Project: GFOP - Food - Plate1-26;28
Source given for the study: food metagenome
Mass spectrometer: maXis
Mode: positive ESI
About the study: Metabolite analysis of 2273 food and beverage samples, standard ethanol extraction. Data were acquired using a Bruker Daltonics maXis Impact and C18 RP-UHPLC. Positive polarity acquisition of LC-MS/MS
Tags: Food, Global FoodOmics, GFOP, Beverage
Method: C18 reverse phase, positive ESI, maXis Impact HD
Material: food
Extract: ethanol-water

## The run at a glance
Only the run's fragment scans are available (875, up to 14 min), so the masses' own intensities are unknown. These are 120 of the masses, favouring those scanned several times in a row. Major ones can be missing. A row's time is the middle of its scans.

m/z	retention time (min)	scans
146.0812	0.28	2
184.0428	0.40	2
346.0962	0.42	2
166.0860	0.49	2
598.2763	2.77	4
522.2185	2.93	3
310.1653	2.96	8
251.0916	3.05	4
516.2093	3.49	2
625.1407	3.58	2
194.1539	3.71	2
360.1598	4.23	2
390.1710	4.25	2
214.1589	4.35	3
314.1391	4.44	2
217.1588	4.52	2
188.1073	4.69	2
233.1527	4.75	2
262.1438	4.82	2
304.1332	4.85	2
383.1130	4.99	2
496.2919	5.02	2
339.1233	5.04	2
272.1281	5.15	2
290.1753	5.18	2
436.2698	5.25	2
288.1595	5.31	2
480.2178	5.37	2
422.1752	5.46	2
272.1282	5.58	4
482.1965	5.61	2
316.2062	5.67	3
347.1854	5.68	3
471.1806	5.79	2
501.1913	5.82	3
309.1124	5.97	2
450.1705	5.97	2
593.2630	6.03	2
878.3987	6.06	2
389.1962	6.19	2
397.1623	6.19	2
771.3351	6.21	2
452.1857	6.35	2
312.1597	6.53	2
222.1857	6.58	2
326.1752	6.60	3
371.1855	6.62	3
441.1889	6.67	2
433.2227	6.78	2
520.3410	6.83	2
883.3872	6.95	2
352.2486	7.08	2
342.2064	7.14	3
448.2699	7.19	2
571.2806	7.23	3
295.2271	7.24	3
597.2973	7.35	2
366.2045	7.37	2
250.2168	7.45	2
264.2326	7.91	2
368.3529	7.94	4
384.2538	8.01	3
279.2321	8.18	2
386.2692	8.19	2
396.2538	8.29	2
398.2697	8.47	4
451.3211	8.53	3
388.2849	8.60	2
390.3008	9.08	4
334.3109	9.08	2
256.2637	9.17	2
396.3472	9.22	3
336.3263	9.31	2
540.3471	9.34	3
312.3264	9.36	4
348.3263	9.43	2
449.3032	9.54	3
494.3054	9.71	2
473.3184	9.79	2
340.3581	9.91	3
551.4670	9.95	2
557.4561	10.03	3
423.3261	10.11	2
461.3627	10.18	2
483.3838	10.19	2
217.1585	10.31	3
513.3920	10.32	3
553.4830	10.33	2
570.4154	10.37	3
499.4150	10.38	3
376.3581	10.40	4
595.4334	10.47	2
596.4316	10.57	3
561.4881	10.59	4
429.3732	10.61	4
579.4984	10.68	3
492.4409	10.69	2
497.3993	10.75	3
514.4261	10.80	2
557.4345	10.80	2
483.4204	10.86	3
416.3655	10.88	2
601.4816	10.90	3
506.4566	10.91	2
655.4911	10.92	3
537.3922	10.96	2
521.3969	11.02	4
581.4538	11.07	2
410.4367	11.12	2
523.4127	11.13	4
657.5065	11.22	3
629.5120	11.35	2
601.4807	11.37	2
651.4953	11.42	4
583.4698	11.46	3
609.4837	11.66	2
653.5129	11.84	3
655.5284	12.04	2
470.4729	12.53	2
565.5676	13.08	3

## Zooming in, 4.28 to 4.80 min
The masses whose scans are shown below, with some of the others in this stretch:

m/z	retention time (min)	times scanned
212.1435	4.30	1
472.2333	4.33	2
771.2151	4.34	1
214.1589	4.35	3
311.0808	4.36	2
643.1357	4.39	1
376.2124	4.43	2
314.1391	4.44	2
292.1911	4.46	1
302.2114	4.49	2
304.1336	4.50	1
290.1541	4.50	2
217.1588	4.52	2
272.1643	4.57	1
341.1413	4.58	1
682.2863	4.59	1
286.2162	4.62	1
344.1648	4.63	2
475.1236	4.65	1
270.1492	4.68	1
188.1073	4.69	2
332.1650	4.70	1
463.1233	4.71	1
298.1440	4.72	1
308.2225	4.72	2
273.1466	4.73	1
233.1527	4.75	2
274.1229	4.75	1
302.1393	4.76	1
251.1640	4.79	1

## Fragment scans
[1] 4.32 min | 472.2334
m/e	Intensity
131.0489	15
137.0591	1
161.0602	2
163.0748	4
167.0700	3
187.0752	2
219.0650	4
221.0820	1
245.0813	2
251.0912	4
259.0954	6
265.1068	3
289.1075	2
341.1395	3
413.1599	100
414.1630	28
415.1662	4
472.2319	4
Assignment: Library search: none. Candidate ion formulas, none certain: C26H34NO7+ 0.58. Assuming C26H34NO7+: fragments: 413.1599 C23H25O7+, 259.0954 C15H15O4+, 131.0489 C9H7O+. Mass differences fit C3H9N to 413.1599.

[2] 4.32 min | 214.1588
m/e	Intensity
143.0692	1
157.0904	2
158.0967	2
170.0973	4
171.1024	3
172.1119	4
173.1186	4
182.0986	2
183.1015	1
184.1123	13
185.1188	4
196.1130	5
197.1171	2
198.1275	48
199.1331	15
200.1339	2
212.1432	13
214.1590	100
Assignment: Assigned ions: 198.1275 C14H16N+, 184.1123 C13H14N+, 172.1119 C12H14N+, 170.0973 C12H12N+, 158.0967 C11H12N+. C15H20N+; most likely C15H19N as [M+H]+. No structure assigned.

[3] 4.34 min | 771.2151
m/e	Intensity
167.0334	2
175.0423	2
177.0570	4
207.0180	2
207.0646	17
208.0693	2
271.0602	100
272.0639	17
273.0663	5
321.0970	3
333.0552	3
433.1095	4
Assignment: Assigned ions: 271.0602 C15H11O5+, 207.0646 C11H11O4+. The ion is C37H39O18+. Class: Flavonoids.

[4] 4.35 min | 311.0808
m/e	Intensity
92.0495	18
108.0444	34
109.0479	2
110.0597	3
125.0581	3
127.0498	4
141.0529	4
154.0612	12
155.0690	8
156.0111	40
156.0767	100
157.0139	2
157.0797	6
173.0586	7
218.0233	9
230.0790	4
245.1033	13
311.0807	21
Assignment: Assigned product ions: 156.0767 C6H10N3O2+, 156.0111 C6H6NO2S+. [M+H]+ of C12H14N4O4S, probably Sulfadimethoxine, COc1cc(NS(=O)(=O)c2ccc(N)cc2)nc(OC)n1.
Structure candidates for C12H14N4O4S [M+H]+, most likely first:
- Sulfadimethoxine, COc1cc(NS(=O)(=O)c2ccc(N)cc2)nc(OC)n1 79%
- sulphamoprine, COc1cc(OC)nc(NS(=O)(=O)c2ccc(N)cc2)n1 9%
- Sulfadoxine, COc1ncnc(NS(=O)(=O)c2ccc(N)cc2)c1OC 5%
- none of these 7%

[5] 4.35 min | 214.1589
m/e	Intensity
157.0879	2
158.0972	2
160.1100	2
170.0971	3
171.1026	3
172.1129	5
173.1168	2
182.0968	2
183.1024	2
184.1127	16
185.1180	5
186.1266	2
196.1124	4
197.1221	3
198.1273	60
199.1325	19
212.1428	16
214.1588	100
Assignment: Fragments: 198.1273 C14H16N+, 184.1127 C13H14N+, 172.1129 C12H14N+, 170.0971 C12H12N+. C15H20N+; most likely C15H19N as [M+H]+. No structure assigned.

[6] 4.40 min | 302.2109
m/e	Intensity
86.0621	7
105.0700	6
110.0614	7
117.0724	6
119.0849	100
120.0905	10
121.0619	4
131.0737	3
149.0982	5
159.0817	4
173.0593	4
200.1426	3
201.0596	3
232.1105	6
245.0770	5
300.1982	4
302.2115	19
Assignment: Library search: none. Candidate ion formulas, none certain: C19H28NO2+ 0.43. Low-mass fragments fit 119.0849 C9H11+, 105.0700 C8H9+.

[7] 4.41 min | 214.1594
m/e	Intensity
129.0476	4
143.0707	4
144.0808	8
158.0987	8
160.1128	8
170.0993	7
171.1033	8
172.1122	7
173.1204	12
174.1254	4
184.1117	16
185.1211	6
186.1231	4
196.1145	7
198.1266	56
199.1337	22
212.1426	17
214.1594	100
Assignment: Assigned ions: 184.1117 C13H14N+, 144.0808 C10H10N+. C15H20N+; most likely C15H19N as [M+H]+. No structure assigned.

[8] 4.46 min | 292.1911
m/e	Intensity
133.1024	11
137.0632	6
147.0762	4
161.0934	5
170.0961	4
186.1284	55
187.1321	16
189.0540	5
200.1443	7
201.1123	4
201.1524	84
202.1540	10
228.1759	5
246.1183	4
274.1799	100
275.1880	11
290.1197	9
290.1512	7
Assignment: Peaks explained: 274.1799 C17H24NO2+, 186.1284 C13H16N+. Best ion formula, uncertain: C17H26NO3+.

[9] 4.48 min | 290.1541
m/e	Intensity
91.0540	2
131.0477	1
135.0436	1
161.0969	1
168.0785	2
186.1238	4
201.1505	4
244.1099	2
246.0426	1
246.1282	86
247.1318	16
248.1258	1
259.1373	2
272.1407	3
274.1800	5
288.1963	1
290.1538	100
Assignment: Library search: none. Candidate ion formulas, none certain: C20H20NO+ 0.97. If right, neutral C20H19NO, [M+H]+.

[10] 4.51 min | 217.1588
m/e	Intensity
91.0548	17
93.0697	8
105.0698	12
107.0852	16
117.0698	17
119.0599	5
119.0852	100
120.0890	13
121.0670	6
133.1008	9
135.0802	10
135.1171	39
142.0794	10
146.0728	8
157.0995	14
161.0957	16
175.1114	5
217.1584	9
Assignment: The ion is C15H21O+. Class: Prenol lipids.
Structure candidates for C15H20O [M+H]+, most likely first:
- ar-Turmerone, CC(C)=CC(=O)CC(C)c1ccc(C)cc1 10%
- none of these 90%

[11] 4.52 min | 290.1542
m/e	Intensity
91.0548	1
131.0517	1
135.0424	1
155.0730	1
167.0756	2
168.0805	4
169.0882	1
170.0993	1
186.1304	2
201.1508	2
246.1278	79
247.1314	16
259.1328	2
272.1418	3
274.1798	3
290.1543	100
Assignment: Assigned product ions: 246.1278 C18H16N+, 168.0805 C12H10N+. Best ion formula, uncertain: C20H20NO+.

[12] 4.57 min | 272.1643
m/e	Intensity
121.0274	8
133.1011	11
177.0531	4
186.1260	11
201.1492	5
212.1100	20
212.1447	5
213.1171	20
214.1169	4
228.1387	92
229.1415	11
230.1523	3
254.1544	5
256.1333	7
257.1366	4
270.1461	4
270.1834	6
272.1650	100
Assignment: Peaks explained: 228.1387 C15H18NO+, 133.1011 C10H13+. C17H22NO2+; most likely C17H21NO2 as [M+H]+. No structure assigned.

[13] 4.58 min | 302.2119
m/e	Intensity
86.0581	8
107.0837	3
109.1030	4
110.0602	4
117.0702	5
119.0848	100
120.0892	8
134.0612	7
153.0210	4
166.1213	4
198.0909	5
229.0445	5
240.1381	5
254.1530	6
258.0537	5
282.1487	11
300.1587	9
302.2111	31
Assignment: Peaks explained: 254.1530 C17H20NO+, 240.1381 C16H18NO+, 119.0848 C9H11+, 117.0702 C9H9+. Best ion formula, uncertain: C19H28NO2+.

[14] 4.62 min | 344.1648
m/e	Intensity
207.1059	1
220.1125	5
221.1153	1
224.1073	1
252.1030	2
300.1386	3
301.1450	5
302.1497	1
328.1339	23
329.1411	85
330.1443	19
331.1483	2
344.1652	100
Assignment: Fragment formulas: 328.1339 C22H18NO2+, 220.1125 C16H14N+. Best ion formula, uncertain: C23H22NO2+.

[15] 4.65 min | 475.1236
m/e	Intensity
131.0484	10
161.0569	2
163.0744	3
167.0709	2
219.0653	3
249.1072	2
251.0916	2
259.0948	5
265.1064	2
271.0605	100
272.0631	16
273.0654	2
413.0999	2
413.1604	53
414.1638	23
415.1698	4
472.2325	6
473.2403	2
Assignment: C23H23O11+; most likely C23H22O11 as [M+H]+. No structure assigned.

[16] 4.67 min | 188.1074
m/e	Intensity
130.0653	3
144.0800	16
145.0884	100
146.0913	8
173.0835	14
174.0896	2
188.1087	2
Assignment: C12H14NO+; most likely C12H13NO as [M+H]+. No structure assigned.

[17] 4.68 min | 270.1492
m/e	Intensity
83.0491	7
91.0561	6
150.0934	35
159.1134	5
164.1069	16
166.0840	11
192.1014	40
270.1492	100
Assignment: Fragment formulas: 192.1014 C11H14NO2+, 164.1069 C10H14NO+, 83.0491 C5H7O+. C17H20NO2+; most likely C17H19NO2 as [M+H]+. No structure assigned.
Structure candidates for C17H19NO2 [M+H]+, most likely first:
- CC(=O)C1=C(C)NC(C)=C(C(C)=O)C1c1ccccc1 11%
- 6-benzyl-7-hydroxy-2,2-dimethyl-1,3-dihydroindolizin-5-one, CC1(C)Cc2cc(O)c(Cc3ccccc3)c(=O)n2C1 3%
- none of these 86%

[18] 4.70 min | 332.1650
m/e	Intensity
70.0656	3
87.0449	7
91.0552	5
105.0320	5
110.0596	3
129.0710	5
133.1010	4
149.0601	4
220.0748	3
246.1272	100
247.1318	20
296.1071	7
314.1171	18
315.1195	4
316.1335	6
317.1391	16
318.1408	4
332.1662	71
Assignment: C22H22NO2+; most likely C22H21NO2 as [M+H]+. No structure assigned. This scan alone may not settle the call.

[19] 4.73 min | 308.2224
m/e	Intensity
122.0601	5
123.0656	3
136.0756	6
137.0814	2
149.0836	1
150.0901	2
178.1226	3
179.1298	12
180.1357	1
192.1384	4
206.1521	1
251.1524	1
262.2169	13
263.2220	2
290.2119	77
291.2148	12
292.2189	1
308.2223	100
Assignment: Fragment formulas: 290.2119 C18H28NO2+, 262.2169 C17H28NO+. C18H30NO3+; most likely C18H29NO3 as [M+H]+. No structure assigned.

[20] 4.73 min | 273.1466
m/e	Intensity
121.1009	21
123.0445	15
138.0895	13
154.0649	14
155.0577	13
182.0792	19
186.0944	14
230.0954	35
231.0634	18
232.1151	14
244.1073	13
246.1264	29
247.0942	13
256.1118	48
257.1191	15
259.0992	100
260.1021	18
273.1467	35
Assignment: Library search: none. No confident formula. Low-mass fragments fit 123.0445 C7H7O2+, 121.1009 C9H13+.

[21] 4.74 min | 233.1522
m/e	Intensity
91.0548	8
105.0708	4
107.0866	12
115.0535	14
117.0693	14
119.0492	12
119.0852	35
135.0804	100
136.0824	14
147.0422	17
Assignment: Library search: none. No confident formula. Low-mass fragments fit 135.0804 C9H11O+, 119.0852 C9H11+, 117.0693 C9H9+.

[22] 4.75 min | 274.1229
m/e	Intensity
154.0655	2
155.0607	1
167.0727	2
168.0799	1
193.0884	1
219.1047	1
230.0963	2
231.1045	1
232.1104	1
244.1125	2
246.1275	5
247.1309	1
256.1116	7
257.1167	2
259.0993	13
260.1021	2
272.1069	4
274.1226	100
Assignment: Assigned product ions: 256.1116 C19H14N+, 246.1275 C18H16N+, 230.0963 C17H12N+, 154.0655 C11H8N+. The ion is C19H16NO+.

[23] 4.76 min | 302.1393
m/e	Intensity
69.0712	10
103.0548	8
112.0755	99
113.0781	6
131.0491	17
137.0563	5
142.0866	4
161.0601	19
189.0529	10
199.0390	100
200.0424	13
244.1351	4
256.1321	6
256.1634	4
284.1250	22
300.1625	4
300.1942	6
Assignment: Peaks explained: 199.0390 C12H7O3+, 161.0601 C10H9O2+, 131.0491 C9H7O+, 112.0755 C6H10NO+, 103.0548 C8H7+. [M+H]+ of C17H19NO4; a weak lead is O=C(C1OC1C=Cc1ccc2c(c1)OCO2)N1CCCCC1 or something close to it.
Structure candidates for C17H19NO4 [M+H]+, most likely first:
- O=C(C1OC1C=Cc1ccc2c(c1)OCO2)N1CCCCC1 33%
- none of these 67%

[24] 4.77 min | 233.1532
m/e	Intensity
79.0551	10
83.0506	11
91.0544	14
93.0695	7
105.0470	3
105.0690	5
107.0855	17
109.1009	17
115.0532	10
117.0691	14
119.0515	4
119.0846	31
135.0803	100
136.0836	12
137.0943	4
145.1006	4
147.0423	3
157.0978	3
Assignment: Best ion formula, uncertain: C15H21O2+. This scan alone may not settle the call.

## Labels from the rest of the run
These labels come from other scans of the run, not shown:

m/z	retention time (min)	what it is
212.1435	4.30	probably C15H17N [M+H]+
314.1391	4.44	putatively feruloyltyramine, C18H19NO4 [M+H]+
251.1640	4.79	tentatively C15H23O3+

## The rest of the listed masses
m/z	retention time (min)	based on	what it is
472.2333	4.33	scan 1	unassigned
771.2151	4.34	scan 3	C37H39O18+
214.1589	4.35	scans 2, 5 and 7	probably C15H19N [M+H]+
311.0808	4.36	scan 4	likely Sulfadimethoxine, C12H14N4O4S [M+H]+, often an added standard
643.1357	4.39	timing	probably [2M+Na]+ of the molecule that gives 311.0808 (likely Sulfadimethoxine), often an added standard
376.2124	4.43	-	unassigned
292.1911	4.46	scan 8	tentatively C17H26NO3+
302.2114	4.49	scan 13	tentatively C19H28NO2+
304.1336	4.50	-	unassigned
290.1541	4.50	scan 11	tentatively C20H20NO+
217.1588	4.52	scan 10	C15H21O+
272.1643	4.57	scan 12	probably C17H21NO2 [M+H]+
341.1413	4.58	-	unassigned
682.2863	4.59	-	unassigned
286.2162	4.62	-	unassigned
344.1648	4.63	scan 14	tentatively C23H22NO2+
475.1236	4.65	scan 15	probably C23H22O11 [M+H]+
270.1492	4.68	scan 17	probably C17H19NO2 [M+H]+
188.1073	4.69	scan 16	probably C12H13NO [M+H]+
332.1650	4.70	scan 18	probably C22H21NO2 [M+H]+
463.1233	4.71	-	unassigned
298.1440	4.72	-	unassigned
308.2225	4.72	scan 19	probably C18H29NO3 [M+H]+
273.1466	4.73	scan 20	unassigned
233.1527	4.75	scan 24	tentatively C15H21O2+
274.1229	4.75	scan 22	C19H16NO+
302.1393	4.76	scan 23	tentatively O=C(C1OC1C=Cc1ccc2c(c1)OCO2)N1CCCCC1 or an isomer, C17H19NO4 [M+H]+

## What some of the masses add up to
- At 4.36 min, 2 masses probably come from one molecule, likely Sulfadimethoxine (C12H14N4O4S), often an added standard: 311.0808 [M+H]+ and 643.1357 [2M+Na]+.